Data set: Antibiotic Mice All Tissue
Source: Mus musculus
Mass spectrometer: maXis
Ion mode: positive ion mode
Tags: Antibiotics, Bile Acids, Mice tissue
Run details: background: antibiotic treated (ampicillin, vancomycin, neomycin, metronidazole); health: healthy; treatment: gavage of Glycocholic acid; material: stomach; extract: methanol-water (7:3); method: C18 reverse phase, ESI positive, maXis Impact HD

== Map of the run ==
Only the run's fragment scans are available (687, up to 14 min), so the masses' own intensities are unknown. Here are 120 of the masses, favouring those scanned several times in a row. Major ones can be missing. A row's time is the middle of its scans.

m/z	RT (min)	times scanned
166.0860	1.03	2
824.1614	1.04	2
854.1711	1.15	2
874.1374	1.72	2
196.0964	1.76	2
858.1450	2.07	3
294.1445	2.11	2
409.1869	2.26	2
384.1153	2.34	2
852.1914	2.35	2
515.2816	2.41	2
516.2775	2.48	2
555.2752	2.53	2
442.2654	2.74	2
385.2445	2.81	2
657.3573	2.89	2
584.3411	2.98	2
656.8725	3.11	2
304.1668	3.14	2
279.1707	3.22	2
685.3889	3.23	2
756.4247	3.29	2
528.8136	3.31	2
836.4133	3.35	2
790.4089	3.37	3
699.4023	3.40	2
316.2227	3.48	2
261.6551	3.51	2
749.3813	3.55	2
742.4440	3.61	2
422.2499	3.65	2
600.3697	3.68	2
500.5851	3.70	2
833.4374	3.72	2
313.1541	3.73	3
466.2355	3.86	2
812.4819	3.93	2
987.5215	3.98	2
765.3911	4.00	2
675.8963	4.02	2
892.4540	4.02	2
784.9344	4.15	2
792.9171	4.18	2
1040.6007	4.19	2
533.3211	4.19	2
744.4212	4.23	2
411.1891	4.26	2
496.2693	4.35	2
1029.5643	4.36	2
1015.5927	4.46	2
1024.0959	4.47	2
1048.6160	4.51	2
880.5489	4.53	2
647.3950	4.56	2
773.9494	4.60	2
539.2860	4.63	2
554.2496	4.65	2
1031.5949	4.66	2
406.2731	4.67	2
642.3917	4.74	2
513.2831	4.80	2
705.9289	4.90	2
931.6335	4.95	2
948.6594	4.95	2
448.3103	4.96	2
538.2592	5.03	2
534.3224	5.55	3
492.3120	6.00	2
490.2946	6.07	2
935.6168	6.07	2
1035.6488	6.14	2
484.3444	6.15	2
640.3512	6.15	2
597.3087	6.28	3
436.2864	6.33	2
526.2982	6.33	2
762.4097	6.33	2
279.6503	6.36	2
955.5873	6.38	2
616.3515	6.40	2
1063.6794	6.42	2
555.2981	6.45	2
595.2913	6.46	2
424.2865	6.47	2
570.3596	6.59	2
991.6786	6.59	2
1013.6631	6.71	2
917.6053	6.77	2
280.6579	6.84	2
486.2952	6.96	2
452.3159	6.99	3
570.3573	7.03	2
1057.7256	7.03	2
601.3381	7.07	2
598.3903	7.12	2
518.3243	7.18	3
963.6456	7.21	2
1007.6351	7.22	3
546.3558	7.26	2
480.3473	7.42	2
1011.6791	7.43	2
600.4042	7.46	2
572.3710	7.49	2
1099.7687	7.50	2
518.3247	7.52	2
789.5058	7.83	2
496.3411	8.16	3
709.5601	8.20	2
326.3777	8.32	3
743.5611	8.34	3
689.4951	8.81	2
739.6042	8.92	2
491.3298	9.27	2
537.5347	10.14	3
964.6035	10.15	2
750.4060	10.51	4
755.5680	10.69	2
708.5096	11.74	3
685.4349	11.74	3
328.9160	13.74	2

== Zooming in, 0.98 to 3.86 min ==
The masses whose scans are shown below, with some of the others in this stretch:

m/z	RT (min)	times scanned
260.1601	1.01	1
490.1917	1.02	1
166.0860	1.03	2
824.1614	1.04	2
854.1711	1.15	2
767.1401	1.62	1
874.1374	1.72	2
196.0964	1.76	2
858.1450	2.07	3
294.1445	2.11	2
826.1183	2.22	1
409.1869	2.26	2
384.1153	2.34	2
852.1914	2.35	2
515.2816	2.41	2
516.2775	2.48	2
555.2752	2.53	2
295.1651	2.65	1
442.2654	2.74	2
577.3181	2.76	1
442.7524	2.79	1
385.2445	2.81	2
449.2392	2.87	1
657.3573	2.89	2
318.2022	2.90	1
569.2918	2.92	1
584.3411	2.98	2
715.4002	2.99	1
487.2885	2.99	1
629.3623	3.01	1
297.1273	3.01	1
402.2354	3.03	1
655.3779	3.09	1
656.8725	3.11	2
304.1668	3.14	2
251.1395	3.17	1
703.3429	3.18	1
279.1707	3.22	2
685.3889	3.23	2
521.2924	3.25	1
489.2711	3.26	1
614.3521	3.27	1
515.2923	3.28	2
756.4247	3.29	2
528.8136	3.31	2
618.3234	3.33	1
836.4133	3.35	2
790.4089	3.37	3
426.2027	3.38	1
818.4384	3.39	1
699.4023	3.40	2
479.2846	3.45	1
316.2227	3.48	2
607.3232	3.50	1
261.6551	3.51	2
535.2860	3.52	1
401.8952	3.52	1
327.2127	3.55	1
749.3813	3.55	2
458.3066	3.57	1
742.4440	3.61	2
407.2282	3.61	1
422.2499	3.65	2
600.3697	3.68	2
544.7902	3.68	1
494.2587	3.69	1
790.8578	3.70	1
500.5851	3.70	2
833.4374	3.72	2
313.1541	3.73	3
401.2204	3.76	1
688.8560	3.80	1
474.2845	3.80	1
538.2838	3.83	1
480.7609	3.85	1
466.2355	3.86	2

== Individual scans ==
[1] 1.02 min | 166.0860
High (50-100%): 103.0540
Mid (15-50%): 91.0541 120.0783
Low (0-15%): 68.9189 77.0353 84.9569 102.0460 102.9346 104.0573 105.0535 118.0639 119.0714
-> The ion is C9H12NO2+. Estimated probability 1.00.
Assigned peaks: 91.0541 C7H7+ loss of C2H5NO2 | 103.0540 C8H7+ loss of CH5NO2

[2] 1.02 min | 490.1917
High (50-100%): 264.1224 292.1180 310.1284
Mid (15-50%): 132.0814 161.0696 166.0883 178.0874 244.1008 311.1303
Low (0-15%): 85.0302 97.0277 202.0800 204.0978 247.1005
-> Likely formula C21H31NO12 ([M+H]+, ion C21H32NO12+). Estimated probability 0.94.
Assigned peaks: 85.0302 C4H5O2+ | 97.0277 C5H5O2+ | 132.0814 C9H10N+ | 178.0874 C10H12NO2+ | 244.1008 C7H18NO8+ | 264.1224 C14H18NO4+ | 292.1180 C15H18NO5+ | 310.1284 C15H20NO6+
Ranked candidates for C21H31NO12 [M+H]+: O=C(O)C(Cc1ccccc1)NCC1(O)OCC(O)C(OC2OC(CO)C(O)C(O)C2O)C1O (0.24) | O=C(O)C(Cc1ccccc1)NCC1(O)OC(CO)C(OC2OC(CO)C(O)C(O)C2O)C1O (in silico) (0.06) | none of these (0.70)

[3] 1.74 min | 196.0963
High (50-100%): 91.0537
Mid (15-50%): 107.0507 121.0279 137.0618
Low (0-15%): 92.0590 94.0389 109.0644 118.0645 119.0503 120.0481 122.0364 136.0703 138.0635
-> The ion is C10H14NO3+. Estimated probability 1.00. Likely class: Carboxylic acids and derivatives.
Assigned peaks: 91.0537 C7H7+ | 107.0507 C7H7O+ loss of C3H7NO2 | 109.0644 C7H9O+ loss of C3H5NO2 | 118.0645 C8H8N+ loss of C2H6O3 | 119.0503 C8H7O+ loss of C2H7NO2 | 121.0279 C7H5O2+ loss of C3H9NO

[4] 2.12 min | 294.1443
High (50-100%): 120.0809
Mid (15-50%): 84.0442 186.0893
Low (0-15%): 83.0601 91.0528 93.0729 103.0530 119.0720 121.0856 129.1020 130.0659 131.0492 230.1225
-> Tentatively Gln-Phe, NC(=O)CCC(N)C(=O)NC(Cc1ccccc1)C(=O)O or a related isomer (C14H19N3O4, [M+H]+). Estimated probability 0.68.
Assigned peaks: 83.0601 C4H7N2+ | 84.0442 C4H6NO+ | 103.0530 C8H7+ | 120.0809 C8H10N+

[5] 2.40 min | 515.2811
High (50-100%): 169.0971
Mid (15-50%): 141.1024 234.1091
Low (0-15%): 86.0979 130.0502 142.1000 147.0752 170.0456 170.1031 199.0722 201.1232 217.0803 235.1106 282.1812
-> Likely formula C22H38N6O8 ([M+H]+, ion C22H39N6O8+). Estimated probability 0.95. Likely class: Polypeptides.
Assigned peaks: 86.0979 C5H12N+ | 130.0502 C5H8NO3+ | 141.1024 C7H13N2O+ | 169.0971 C8H13N2O2+ | 201.1232 C9H17N2O3+ | 234.1091 C8H16N3O5+ | 282.1812 C14H24N3O3+

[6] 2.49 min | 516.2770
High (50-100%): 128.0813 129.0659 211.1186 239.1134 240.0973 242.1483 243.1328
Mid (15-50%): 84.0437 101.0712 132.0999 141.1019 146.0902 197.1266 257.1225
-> Likely formula C21H37N7O8 ([M+H]+, ion C21H38N7O8+). Estimated probability 0.96.
Assigned peaks: 84.0437 C4H6NO+ | 101.0712 C4H9N2O+ | 128.0813 C5H10N3O+ | 129.0659 C5H9N2O2+ | 141.1019 C7H13N2O+
Ranked candidates for C21H37N7O8 [M+H]+: CC(C)CC(NC(=O)C(CCC(N)=O)NC(=O)C(CCC(N)=O)NC(=O)C(N)CCC(N)=O)C(=O)O (in silico) (0.09) | CCC(C)C(NC(=O)C(CCC(N)=O)NC(=O)C(CCC(N)=O)NC(=O)C(N)CCC(N)=O)C(=O)O (in silico) (0.07) | none of these (0.84)

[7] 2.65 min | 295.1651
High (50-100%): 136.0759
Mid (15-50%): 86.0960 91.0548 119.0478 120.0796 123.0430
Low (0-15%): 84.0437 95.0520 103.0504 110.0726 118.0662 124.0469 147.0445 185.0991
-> Tentatively H-Leu-Tyr-OH, CC(C)CC(N)C(=O)NC(Cc1ccc(O)cc1)C(=O)O or a related isomer (C15H22N2O4, [M+H]+). Estimated probability 0.60.
Assigned peaks: 84.0437 C4H6NO+ | 86.0960 C5H12N+ | 91.0548 C7H7+ | 103.0504 C3H7N2O2+ | 118.0662 C8H8N+ | 119.0478 C8H7O+ | 120.0796 C8H10N+ | 123.0430 C7H7O2+ | 136.0759 C8H10NO+ | 147.0445 C9H7O2+
Ranked candidates for C15H22N2O4 [M+H]+: H-Leu-Tyr-OH, CC(C)CC(N)C(=O)NC(Cc1ccc(O)cc1)C(=O)O (0.20) | Ile-Tyr, CCC(C)C(N)C(=O)NC(Cc1ccc(O)cc1)C(=O)O (0.09) | 2-(6-aminohexanoylamino)-3-(4-hydroxyphenyl)propanoic acid, NCCCCCC(=O)NC(Cc1ccc(O)cc1)C(=O)O (0.07) | CCC(C)NCC(=O)NC(Cc1ccc(O)cc1)C(=O)O (0.03) | none of these (0.61)

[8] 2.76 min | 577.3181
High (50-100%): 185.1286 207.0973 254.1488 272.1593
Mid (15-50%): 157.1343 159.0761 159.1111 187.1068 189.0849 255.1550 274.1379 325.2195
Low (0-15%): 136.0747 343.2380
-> Likely formula C24H44N6O10 ([M+H]+, ion C24H45N6O10+). Estimated probability 0.87.
Assigned peaks: 136.0747 C8H10NO+ | 157.1343 C8H17N2O+ | 159.0761 C6H11N2O3+ | 185.1286 C9H17N2O2+ | 187.1068 C8H15N2O3+

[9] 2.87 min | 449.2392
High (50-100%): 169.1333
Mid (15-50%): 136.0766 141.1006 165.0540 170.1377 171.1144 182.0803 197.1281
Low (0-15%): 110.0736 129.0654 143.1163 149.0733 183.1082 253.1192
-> Best ion formula, uncertain: C22H33N4O6+. This scan alone may not settle the call. Estimated probability 0.72.
Assigned peaks: 129.0654 C5H9N2O2+ | 136.0766 C8H10NO+ | 141.1006 C7H13N2O+ | 143.1163 C7H15N2O+ | 165.0540 C9H9O3+ | 169.1333 C9H17N2O+ | 171.1144 C8H15N2O2+ | 182.0803 C9H12NO3+ | 183.1082 C4H15N4O4+ | 197.1281 C10H17N2O2+ | 253.1192 C12H17N2O4+

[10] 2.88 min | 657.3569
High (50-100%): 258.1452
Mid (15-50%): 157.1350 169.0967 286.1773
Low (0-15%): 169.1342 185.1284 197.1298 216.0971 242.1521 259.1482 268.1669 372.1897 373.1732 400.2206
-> Best ion formula, uncertain: C28H49N8O10+. This scan alone may not settle the call. Estimated probability 0.63.
Assigned peaks: 157.1350 C8H17N2O+ | 169.0967 C8H13N2O2+ | 169.1342 C9H17N2O+ | 185.1284 C9H17N2O2+ | 197.1298 C10H17N2O2+

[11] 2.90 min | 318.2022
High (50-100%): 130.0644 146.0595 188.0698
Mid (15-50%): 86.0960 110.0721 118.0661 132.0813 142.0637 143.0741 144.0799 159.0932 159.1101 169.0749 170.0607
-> Likely formula C14H27N3O5 ([M+H]+, ion C14H28N3O5+). This scan alone may not settle the call. Estimated probability 0.79.
Assigned peaks: 86.0960 C5H12N+ | 110.0721 C5H8N3+ | 118.0661 C8H8N+ | 130.0644 C9H8N+ | 132.0813 C9H10N+ | 142.0637 C10H8N+ | 144.0799 C10H10N+ | 146.0595 C9H8NO+ | 159.0932 C10H11N2+ | 169.0749 C11H9N2+ | 170.0607 C11H8NO+

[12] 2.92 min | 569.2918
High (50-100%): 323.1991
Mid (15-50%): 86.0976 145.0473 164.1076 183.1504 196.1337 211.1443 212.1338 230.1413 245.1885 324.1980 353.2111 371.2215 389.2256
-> Best ion formula, uncertain: C25H41N6O9+. This ion alone may not settle the call. Estimated probability 0.71.
Assigned peaks: 86.0976 C5H12N+ | 164.1076 C10H14NO+ | 183.1504 C10H19N2O+ | 196.1337 C11H18NO2+ | 211.1443 C11H19N2O2+ | 212.1338 C5H18N5O4+

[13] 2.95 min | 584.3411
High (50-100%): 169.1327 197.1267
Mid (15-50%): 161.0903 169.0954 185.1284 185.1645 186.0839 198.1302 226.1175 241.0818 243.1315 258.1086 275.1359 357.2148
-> Likely formula C26H45N7O8 ([M+H]+, ion C26H46N7O8+). Estimated probability 0.92. Likely class: Polypeptides. This scan alone may not settle the call.
Assigned peaks: 169.1327 C9H17N2O+ | 185.1284 C9H17N2O2+ | 185.1645 C10H21N2O+ | 226.1175 C10H16N3O3+

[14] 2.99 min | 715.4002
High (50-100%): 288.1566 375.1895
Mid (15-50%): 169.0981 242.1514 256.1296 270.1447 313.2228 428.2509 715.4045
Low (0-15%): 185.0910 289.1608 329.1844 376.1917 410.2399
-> Best ion formula, uncertain: C31H55N8O11+. Estimated probability 0.69.
Assigned peaks: 169.0981 C8H13N2O2+ | 715.4045 C31H55N8O11+ precursor
Ranked candidates for C31H54N8O11 [M+H]+: CC(C)CC(N)C(=O)NC(C)C(=O)NCC(=O)NC(C(=O)NC(CO)C(=O)N1CCCC1C(=O)NC(C)C(=O)NC(C(=O)O)C(C)O)C(C)C (in silico) (0.12) | none of these (0.88)

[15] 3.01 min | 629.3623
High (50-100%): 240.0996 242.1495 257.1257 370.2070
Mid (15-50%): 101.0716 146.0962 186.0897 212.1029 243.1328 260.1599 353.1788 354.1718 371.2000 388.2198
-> Likely formula C27H48N8O9 ([M+H]+, ion C27H49N8O9+). Estimated probability 0.94.
Assigned peaks: 101.0716 C4H9N2O+ | 146.0962 C10H12N+ | 212.1029 C9H14N3O3+ | 242.1495 C11H20N3O3+

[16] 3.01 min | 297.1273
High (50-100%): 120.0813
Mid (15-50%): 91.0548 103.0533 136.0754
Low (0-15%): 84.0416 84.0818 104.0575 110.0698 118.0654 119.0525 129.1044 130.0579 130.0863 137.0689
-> Tentatively H-Phe-Met-OH, CSCCC(NC(=O)C(N)Cc1ccccc1)C(=O)O or a related isomer (C14H20N2O3S, [M+H]+). This scan alone may not settle the call. Estimated probability 0.64.
Assigned peaks: 84.0818 C5H10N+ | 91.0548 C7H7+ | 103.0533 C8H7+ | 118.0654 C8H8N+ | 119.0525 C5H11OS+ | 120.0813 C8H10N+ | 130.0863 C6H12NO2+ | 136.0754 C8H10NO+

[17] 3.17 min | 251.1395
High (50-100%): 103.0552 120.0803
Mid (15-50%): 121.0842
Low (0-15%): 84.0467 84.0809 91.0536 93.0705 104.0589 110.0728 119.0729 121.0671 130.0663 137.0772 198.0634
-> Likely formula C13H18N2O3 ([M+H]+, ion C13H19N2O3+). Estimated probability 0.93.
Assigned peaks: 84.0809 C5H10N+ | 91.0536 C7H7+ | 93.0705 C7H9+ | 103.0552 C8H7+ | 120.0803 C8H10N+

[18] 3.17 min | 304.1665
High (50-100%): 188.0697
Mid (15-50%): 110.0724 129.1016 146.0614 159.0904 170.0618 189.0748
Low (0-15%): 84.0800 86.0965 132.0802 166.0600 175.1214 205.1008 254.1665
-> Tentatively Val-trp, CC(C)C(N)C(=O)NC(Cc1c[nH]c2ccccc12)C(=O)O or a related isomer (C16H21N3O3, [M+H]+). Estimated probability 0.66.
Assigned peaks: 84.0800 C5H10N+ | 86.0965 C5H12N+ | 110.0724 C5H8N3+ | 129.1016 C6H13N2O+ | 132.0802 C9H10N+ | 146.0614 C9H8NO+ | 159.0904 C10H11N2+ | 166.0600 C7H8N3O2+ | 170.0618 C11H8NO+ | 175.1214 C11H15N2+ | 188.0697 C11H10NO2+
Ranked candidates: Val-trp, CC(C)C(N)C(=O)NC(Cc1c[nH]c2ccccc12)C(=O)O as [M+H]+ (0.37) | 2-(2-aminopentanoylamino)-3-(1H-indol-3-yl)propanoic acid, CCCC(N)C(=O)NC(Cc1c[nH]c2ccccc12)C(=O)O as [M+H]+ (0.06) | 3-(1H-indol-3-yl)-2-(pent-4-enoylamino)propanoic acid, C=CCCC(=O)NC(Cc1c[nH]c2ccccc12)C(=O)O as [M+NH4]+ (0.04) | none of these (0.53)

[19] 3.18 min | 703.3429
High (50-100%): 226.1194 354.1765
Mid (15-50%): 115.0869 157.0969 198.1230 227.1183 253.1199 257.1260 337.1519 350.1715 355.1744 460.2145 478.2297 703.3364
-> Likely formula C32H46N8O10 ([M+H]+, ion C32H47N8O10+). This scan alone may not settle the call. Estimated probability 0.79.
Assigned peaks: 115.0869 C5H11N2O+ | 157.0969 C7H13N2O2+ | 198.1230 C9H16N3O2+ | 226.1194 C10H16N3O3+ | 227.1183 C14H15N2O+ | 703.3364 C32H47N8O10+ precursor
Ranked candidates for C32H46N8O10 [M+H]+: NC(=O)CCC(NC(=O)C1CCCN1)C(=O)NC(CCC(N)=O)C(=O)N1CCCC1C(=O)NC(CO)C(=O)NC(Cc1ccccc1)C(=O)O (in silico) (0.10) | none of these (0.90)

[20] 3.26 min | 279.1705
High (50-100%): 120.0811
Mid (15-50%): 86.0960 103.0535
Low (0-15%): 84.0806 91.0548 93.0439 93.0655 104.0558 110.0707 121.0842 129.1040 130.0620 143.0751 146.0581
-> Likely formula C15H22N2O3 ([M+H]+, ion C15H23N2O3+). Estimated probability 0.95.
Assigned peaks: 84.0806 C5H10N+ | 86.0960 C5H12N+ | 91.0548 C7H7+ | 103.0535 C8H7+ | 120.0811 C8H10N+
Ranked candidates for C15H22N2O3 [M+H]+: H-Phe-Leu-OH, CC(C)CC(NC(=O)C(N)Cc1ccccc1)C(=O)O (0.13) | H-Ile-Phe, CCC(C)C(N)C(=O)NC(Cc1ccccc1)C(=O)O (0.04) | Phenylalanylisoleucine, CCC(C)C(NC(=O)C(N)Cc1ccccc1)C(=O)O (0.04) | none of these (0.79)

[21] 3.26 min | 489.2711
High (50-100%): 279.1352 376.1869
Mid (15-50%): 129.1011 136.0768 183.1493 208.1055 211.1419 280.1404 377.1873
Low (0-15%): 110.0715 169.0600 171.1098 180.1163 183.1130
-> Likely formula C25H36N4O6 ([M+H]+, ion C25H37N4O6+). Estimated probability 0.94.
Assigned peaks: 110.0715 C5H8N3+ | 129.1011 C6H13N2O+ | 136.0768 C8H10NO+ | 169.0600 C7H9N2O3+ | 183.1130 C9H15N2O2+ | 183.1493 C10H19N2O+ | 377.1873 C23H25N2O3+
Ranked candidates for C25H36N4O6 [M+H]+: CCC(C)C(N)C(=O)N1CCCC1C(=O)N1CCCC1C(=O)NC(Cc1ccc(O)cc1)C(=O)O (in silico) (0.12) | CC(C)CC(N)C(=O)N1CCCC1C(=O)N1CCCC1C(=O)NC(Cc1ccc(O)cc1)C(=O)O (in silico) (0.08) | none of these (0.80)

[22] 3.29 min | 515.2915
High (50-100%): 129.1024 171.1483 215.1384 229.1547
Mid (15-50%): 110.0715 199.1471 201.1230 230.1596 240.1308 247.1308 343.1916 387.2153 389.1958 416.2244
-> Best ion formula, uncertain: C25H40N4NaO6+. This ion alone may not settle the call. Estimated probability 0.69.
Assigned peaks: 110.0715 C5H8N3+ | 129.1024 C6H13N2O+ | 171.1483 C9H19N2O+ | 240.1308 C9H19N3NaO3+

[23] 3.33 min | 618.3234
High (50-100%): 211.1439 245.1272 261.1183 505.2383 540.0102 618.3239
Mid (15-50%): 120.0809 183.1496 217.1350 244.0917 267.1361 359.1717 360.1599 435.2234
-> Likely formula C29H43N7O8 ([M+H]+, ion C29H44N7O8+). Estimated probability 0.97.
Assigned peaks: 120.0809 C8H10N+ | 183.1496 C10H19N2O+ | 211.1439 C11H19N2O2+ | 217.1350 C13H17N2O+ | 360.1599 C12H22N7O6+ | 505.2383 C23H33N6O7+ | 618.3239 C29H44N7O8+ precursor
Ranked candidates for C29H43N7O8 [M+H]+: CCC(C)C(N)C(=O)N1CCCC1C(=O)NC(Cc1ccccc1)C(=O)NC(CC(N)=O)C(=O)NC(CCC(N)=O)C(=O)O (in silico) (0.11) | none of these (0.89)

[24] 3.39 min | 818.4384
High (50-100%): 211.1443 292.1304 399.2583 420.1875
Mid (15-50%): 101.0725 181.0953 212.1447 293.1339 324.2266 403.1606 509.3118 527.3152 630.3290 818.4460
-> Likely formula C38H59N9O11 ([M+H]+, ion C38H60N9O11+). Estimated probability 0.93.
Assigned peaks: 101.0725 C4H9N2O+ | 211.1443 C11H19N2O2+ | 818.4460 C38H60N9O11+ precursor

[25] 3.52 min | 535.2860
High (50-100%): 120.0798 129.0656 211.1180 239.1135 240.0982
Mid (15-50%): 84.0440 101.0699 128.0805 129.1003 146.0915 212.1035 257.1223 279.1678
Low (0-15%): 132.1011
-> Likely formula C25H38N6O7 ([M+H]+, ion C25H39N6O7+). Estimated probability 0.94. Likely class: Polypeptides.
Assigned peaks: 84.0440 C4H6NO+ | 101.0699 C4H9N2O+ | 120.0798 C8H10N+ | 129.0656 C5H9N2O2+ | 132.1011 C6H14NO2+ | 146.0915 C5H12N3O2+ | 212.1035 C9H14N3O3+ | 240.0982 C10H14N3O4+
Ranked candidates for C25H38N6O7 [M+H]+: CCC(C)C(NC(=O)C(Cc1ccccc1)NC(=O)C(CCC(N)=O)NC(=O)C(N)CCC(N)=O)C(=O)O (in silico) (0.07) | CC(C)CC(NC(=O)C(Cc1ccccc1)NC(=O)C(CCC(N)=O)NC(=O)C(N)CCC(N)=O)C(=O)O (in silico) (0.07) | none of these (0.86)

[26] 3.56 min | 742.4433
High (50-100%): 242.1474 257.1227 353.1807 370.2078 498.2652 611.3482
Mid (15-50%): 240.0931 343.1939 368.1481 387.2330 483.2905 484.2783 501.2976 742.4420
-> Likely formula C33H59N9O10 ([M+H]+, ion C33H60N9O10+). Estimated probability 0.82.

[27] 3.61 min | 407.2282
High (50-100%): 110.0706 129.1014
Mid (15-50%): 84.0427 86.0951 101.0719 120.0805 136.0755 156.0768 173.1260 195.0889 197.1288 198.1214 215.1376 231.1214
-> Best ion formula, uncertain: C20H31N4O5+. This scan alone may not settle the call. Estimated probability 0.78.
Assigned peaks: 86.0951 C5H12N+ | 101.0719 C4H9N2O+ | 110.0706 C5H8N3+ | 120.0805 C8H10N+ | 129.1014 C6H13N2O+ | 136.0755 C8H10NO+ | 156.0768 C6H10N3O2+ | 195.0889 C8H11N4O2+ | 197.1288 C10H17N2O2+ | 215.1376 C10H19N2O3+
Ranked candidates for C20H30N4O5 [M+H]+: Gln-Ile-Phe, CCC(C)C(NC(=O)C(N)CCC(N)=O)C(=O)NC(Cc1ccccc1)C(=O)O (0.05) | Gln-Leu-Phe, CC(C)CC(NC(=O)C(N)CCC(N)=O)C(=O)NC(Cc1ccccc1)C(=O)O (0.05) | Leu-Gln-Phe, CC(C)CC(N)C(=O)NC(CCC(N)=O)C(=O)NC(Cc1ccccc1)C(=O)O (0.03) | none of these (0.87)

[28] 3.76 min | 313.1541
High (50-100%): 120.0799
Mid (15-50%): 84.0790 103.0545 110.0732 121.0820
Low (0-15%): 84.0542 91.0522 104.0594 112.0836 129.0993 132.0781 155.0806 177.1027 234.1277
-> Likely formula C18H20N2O3 ([M+H]+, ion C18H21N2O3+). Estimated probability 0.93.
Assigned peaks: 84.0790 C5H10N+ | 103.0545 C8H7+ | 120.0799 C8H10N+ | 155.0806 C7H11N2O2+ | 177.1027 C10H13N2O+ | 234.1277 C17H16N+ loss of CH5NO3
Ranked candidates for C18H20N2O3 [M+H]+: Phe-Phe, NC(Cc1ccccc1)C(=O)NC(Cc1ccccc1)C(=O)O (0.28) | none of these (0.72)

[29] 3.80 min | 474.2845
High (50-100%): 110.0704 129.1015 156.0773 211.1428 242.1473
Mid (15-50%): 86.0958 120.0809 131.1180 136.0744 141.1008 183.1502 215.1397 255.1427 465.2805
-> Best ion formula, uncertain: C25H41NNaO6+. The call may need more than this one scan. Estimated probability 0.52.
Assigned peaks: 86.0958 C5H12N+ | 120.0809 C8H10N+ | 156.0773 C9H11NNa+ | 215.1397 C13H20NaO+

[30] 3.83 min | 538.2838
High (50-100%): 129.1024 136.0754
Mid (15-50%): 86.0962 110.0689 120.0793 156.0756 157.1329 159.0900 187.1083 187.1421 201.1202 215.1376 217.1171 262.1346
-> The ion is C26H45NNaO7S+. Estimated probability 0.92. Likely class: Steroids and steroid derivatives. This scan alone may not settle the call.
Assigned peaks: 86.0962 C5H12N+ | 136.0754 C8H10NO+ | 187.1083 C11H16NaO+

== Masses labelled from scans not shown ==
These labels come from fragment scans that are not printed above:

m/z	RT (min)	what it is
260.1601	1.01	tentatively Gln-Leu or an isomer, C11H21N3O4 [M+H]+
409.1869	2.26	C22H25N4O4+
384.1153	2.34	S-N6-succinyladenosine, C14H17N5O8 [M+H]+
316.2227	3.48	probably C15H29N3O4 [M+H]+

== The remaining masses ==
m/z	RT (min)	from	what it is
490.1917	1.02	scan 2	probably C21H31NO12 [M+H]+
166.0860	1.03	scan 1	C9H12NO2+
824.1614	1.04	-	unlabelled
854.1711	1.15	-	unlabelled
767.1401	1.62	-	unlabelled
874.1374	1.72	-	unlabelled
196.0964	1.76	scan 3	C10H14NO3+
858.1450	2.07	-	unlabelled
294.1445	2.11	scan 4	tentatively Gln-Phe or an isomer, C14H19N3O4 [M+H]+
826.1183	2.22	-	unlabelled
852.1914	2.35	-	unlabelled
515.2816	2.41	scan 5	probably C22H38N6O8 [M+H]+
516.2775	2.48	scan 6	probably C21H37N7O8 [M+H]+
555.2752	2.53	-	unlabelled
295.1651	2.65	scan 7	tentatively H-Leu-Tyr-OH or an isomer, C15H22N2O4 [M+H]+
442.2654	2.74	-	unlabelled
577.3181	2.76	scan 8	probably C24H44N6O10 [M+H]+
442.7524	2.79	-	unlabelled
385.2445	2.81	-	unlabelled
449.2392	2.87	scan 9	tentatively C22H33N4O6+
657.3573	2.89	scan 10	tentatively C28H49N8O10+
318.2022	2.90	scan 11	probably C14H27N3O5 [M+H]+
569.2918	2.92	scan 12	tentatively C25H41N6O9+
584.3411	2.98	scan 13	probably C26H45N7O8 [M+H]+
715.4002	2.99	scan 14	tentatively C31H55N8O11+
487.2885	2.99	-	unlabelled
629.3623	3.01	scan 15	probably C27H48N8O9 [M+H]+
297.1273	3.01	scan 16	tentatively H-Phe-Met-OH or an isomer, C14H20N2O3S [M+H]+
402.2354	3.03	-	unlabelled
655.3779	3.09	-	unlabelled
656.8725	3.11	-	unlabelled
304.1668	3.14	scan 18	tentatively Val-trp or an isomer, C16H21N3O3 [M+H]+
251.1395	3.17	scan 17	probably C13H18N2O3 [M+H]+
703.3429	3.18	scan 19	probably C32H46N8O10 [M+H]+
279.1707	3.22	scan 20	probably C15H22N2O3 [M+H]+
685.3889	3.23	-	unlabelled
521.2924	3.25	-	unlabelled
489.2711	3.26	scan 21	probably C25H36N4O6 [M+H]+
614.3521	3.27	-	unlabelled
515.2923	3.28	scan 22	tentatively C25H40N4NaO6+
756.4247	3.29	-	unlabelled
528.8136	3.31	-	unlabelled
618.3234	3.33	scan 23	probably C29H43N7O8 [M+H]+
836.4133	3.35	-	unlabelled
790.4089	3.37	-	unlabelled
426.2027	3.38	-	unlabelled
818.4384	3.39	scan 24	probably C38H59N9O11 [M+H]+
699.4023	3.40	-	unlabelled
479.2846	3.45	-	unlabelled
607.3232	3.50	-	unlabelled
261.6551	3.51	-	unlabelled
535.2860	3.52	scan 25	probably C25H38N6O7 [M+H]+
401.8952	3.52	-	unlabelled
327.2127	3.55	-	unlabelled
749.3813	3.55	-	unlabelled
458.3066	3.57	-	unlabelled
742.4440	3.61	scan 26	probably C33H59N9O10 [M+H]+
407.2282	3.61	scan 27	tentatively C20H31N4O5+
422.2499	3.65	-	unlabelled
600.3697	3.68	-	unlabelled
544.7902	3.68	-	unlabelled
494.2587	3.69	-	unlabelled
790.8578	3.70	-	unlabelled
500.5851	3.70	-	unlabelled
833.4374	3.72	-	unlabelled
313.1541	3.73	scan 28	probably C18H20N2O3 [M+H]+
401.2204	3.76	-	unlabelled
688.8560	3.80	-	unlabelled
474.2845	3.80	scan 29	tentatively C25H41NNaO6+
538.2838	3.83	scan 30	probably C26H45NNaO7S+
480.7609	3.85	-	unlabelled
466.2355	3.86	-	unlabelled